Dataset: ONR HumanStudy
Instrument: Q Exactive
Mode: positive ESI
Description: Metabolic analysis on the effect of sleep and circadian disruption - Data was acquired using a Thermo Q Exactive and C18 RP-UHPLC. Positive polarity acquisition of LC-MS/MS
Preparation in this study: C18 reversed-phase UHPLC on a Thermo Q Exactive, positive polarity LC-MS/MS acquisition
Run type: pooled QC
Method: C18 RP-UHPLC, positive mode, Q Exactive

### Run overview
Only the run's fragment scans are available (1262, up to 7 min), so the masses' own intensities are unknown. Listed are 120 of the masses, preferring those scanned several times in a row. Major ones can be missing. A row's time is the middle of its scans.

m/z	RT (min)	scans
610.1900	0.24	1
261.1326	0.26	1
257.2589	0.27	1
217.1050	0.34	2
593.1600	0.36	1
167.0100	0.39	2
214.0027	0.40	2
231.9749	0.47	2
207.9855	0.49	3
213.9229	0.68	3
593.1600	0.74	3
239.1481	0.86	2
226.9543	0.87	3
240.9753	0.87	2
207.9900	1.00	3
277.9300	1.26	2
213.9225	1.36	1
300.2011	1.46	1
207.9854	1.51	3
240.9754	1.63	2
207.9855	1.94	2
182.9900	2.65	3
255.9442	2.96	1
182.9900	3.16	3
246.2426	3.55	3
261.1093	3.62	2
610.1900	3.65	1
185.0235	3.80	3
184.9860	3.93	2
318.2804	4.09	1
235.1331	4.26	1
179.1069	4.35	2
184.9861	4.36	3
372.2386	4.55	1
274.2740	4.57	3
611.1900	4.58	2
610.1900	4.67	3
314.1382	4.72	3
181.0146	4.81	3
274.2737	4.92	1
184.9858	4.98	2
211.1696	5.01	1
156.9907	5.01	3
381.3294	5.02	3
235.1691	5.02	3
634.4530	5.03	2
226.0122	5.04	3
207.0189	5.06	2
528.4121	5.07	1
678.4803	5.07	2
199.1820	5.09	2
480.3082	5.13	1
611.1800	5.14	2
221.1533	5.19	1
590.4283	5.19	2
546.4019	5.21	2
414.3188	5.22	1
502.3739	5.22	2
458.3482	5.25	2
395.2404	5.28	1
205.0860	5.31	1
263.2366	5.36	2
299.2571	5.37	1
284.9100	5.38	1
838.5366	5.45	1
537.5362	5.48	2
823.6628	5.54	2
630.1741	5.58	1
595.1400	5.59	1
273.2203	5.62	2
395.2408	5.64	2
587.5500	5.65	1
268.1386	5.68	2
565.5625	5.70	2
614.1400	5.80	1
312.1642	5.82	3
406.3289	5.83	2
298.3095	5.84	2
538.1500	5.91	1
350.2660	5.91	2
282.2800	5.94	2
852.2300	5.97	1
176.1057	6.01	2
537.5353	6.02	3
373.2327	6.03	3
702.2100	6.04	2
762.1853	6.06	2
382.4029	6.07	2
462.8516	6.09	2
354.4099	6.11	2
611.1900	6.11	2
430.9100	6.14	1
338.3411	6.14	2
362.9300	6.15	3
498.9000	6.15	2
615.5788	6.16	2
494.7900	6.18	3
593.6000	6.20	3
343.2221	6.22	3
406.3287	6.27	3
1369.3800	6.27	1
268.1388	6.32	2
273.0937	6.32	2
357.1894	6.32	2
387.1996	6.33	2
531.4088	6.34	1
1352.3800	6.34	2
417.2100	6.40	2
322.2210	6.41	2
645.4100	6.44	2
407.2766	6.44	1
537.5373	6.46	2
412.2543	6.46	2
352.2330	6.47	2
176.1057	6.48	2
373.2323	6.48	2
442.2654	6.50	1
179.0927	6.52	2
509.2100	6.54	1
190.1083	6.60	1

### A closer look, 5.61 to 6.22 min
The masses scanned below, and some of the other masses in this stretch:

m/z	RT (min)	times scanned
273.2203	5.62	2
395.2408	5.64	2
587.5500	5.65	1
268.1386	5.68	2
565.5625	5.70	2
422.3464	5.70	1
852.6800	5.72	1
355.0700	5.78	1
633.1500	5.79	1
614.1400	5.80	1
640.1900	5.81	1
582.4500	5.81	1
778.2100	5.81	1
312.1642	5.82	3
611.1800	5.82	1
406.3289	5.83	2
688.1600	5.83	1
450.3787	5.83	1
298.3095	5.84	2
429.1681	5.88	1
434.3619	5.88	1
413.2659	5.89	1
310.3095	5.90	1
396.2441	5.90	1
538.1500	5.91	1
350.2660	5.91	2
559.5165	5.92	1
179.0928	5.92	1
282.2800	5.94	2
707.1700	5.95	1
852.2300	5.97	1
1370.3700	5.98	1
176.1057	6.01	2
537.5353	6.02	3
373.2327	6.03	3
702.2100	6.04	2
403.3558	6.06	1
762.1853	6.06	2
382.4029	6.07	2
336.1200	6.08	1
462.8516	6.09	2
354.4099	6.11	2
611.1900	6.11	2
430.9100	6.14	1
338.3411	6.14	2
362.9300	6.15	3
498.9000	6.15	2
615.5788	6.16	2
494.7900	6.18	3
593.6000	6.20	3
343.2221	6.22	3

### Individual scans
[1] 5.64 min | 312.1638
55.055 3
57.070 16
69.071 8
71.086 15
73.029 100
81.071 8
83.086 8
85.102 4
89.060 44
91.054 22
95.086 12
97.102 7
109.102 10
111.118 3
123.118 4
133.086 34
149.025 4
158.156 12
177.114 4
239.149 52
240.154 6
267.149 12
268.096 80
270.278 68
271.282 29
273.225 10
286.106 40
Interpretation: Not annotated.

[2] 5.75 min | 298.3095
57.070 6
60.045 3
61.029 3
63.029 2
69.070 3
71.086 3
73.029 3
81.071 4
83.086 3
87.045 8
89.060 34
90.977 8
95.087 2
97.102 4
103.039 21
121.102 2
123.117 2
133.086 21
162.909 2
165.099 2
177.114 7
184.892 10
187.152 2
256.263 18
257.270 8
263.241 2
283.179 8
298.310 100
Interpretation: Mass differences fit C3H6 to 256.263.

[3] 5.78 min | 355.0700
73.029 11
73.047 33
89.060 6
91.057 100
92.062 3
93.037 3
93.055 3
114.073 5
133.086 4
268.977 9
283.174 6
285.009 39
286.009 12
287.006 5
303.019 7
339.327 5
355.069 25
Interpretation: Not annotated.

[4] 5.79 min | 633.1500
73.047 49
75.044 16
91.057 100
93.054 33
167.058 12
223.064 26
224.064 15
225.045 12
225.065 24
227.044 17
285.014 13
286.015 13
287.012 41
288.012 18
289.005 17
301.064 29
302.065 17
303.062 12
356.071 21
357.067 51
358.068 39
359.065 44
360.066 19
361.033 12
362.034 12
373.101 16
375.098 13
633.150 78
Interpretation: No annotation.

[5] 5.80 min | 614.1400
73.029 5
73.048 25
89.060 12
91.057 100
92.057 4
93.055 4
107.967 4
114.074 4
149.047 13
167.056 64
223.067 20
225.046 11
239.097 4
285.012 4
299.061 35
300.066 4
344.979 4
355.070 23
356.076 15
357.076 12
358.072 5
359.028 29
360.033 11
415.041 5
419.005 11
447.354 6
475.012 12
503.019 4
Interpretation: Likely siloxane background ion.

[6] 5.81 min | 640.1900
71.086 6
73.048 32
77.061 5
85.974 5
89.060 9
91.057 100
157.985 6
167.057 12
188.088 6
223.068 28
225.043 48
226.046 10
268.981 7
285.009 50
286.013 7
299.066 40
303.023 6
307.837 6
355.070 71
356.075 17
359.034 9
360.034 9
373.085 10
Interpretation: Likely siloxane background ion.

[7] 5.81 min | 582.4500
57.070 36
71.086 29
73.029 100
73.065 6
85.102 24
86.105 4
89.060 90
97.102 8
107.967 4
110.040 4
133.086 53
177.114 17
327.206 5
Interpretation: Unknown.

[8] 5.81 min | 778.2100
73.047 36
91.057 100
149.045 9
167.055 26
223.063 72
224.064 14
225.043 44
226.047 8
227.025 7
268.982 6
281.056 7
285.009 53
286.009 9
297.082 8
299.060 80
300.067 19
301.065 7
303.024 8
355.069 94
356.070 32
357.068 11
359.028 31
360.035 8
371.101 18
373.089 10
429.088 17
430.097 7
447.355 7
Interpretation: Likely siloxane background ion.

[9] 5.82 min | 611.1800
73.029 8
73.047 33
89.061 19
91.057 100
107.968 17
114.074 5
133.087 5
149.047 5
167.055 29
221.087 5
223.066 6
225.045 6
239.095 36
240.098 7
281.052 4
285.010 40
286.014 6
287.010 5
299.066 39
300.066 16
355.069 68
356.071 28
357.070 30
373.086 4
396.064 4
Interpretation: Likely siloxane background ion.

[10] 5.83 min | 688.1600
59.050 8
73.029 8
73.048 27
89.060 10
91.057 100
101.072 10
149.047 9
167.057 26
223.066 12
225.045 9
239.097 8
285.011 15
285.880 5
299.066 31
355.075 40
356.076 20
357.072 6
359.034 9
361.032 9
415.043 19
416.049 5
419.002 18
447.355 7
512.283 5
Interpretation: Likely siloxane background ion.

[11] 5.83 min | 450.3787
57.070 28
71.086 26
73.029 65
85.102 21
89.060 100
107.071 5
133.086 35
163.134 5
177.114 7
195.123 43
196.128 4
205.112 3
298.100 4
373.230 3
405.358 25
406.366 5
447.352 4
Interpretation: Ion C24H52NO6+, likely [M+NH4]+ of C24H48O6; structure open. Class: Carboxylic acids and derivatives.
Ranked candidates for C24H48O6 [M+NH4]+: CCCCCCCCCCCCCCCOCCOCCOCCOCCOC=O (in silico) 20% | something else 80%

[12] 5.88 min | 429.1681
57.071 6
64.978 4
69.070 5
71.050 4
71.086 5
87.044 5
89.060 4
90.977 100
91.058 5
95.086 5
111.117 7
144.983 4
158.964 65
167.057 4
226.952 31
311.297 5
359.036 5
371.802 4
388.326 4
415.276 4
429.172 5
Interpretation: No confident match or formula.

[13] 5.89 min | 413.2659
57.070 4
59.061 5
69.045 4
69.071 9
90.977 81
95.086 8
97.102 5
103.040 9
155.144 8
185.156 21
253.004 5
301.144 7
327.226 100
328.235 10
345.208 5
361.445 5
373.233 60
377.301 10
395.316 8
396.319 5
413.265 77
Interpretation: No annotation.

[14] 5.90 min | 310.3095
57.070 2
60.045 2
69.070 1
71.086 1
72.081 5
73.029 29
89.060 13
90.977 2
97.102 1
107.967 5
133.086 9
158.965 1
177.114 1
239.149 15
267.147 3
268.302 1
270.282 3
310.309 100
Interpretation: Ion formula probably C20H40NO+. The call may need more than this one scan.

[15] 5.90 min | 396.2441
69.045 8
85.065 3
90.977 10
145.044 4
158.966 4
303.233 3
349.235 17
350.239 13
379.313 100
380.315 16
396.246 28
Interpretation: Mass differences fit CH2O2 to 350.239.

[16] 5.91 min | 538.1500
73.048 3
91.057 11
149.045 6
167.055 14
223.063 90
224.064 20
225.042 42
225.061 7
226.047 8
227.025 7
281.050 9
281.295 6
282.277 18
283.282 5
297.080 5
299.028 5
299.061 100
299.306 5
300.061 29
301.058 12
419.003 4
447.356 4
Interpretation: Likely siloxane background ion.

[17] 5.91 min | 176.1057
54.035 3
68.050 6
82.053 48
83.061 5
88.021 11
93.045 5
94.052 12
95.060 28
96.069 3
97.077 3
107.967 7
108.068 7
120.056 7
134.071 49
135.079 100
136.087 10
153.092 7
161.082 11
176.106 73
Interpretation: Ion formula probably C11H14NO+. A better scan would help confirm this.

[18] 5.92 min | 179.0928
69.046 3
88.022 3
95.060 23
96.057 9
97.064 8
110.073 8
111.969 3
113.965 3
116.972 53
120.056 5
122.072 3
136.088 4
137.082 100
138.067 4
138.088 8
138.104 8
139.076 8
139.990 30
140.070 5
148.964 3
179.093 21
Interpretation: Mass differences fit C2H2O to 137.082. Ion C8H11N4O+, likely [M+H]+ of C8H10N4O; structure open.

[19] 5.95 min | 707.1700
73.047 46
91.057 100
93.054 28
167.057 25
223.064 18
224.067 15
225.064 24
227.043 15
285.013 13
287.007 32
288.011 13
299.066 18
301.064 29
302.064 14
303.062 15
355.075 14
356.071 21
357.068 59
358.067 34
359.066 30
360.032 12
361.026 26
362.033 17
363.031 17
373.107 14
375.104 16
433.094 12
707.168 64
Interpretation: Unknown.

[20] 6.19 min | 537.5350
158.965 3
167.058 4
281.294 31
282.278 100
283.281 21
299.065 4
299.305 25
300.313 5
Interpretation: Likely N-[2-(hexadecanoylamino)ethyl]hexadecanamide, CCCCCCCCCCCCCCCC(=O)NCCNC(=O)CCCCCCCCCCCCCCC or a close isomer (C34H68N2O2, [M+H]+). Class: Fatty Acyls.

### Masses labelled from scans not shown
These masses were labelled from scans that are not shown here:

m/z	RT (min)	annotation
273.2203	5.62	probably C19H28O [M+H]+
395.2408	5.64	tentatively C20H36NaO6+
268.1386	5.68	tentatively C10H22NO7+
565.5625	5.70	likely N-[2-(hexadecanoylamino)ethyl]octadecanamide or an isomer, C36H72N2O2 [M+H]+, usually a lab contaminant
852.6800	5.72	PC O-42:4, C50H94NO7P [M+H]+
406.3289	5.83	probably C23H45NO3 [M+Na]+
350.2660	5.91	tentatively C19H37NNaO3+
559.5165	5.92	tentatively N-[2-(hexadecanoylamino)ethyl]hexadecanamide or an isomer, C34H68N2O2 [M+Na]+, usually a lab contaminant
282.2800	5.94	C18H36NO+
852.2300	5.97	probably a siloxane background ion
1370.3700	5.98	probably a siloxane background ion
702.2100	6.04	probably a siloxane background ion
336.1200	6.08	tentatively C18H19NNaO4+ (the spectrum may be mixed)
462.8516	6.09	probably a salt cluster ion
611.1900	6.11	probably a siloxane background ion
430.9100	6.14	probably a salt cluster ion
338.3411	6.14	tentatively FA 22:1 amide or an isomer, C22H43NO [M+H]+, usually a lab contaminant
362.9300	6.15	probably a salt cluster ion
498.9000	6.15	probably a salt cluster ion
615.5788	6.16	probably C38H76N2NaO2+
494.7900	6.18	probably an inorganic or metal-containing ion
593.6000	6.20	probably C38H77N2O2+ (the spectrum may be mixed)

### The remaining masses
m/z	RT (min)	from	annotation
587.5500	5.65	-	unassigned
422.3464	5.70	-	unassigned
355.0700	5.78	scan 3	unassigned
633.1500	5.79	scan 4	unassigned
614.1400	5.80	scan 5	probably a siloxane background ion
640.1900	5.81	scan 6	probably a siloxane background ion
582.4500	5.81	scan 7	unassigned
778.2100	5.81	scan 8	probably a siloxane background ion
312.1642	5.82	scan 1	unassigned
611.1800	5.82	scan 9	probably a siloxane background ion
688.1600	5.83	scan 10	probably a siloxane background ion
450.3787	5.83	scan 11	probably C24H48O6 [M+NH4]+
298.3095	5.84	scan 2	unassigned
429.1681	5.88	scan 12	unassigned
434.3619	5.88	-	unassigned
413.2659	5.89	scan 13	unassigned
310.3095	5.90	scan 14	tentatively C20H40NO+
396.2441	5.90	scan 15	unassigned
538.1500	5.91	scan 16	probably a siloxane background ion
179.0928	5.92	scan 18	probably C8H10N4O [M+H]+
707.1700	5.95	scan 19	unassigned
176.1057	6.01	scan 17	tentatively C11H14NO+
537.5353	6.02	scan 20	likely N-[2-(hexadecanoylamino)ethyl]hexadecanamide or an isomer, C34H68N2O2 [M+H]+, usually a lab contaminant
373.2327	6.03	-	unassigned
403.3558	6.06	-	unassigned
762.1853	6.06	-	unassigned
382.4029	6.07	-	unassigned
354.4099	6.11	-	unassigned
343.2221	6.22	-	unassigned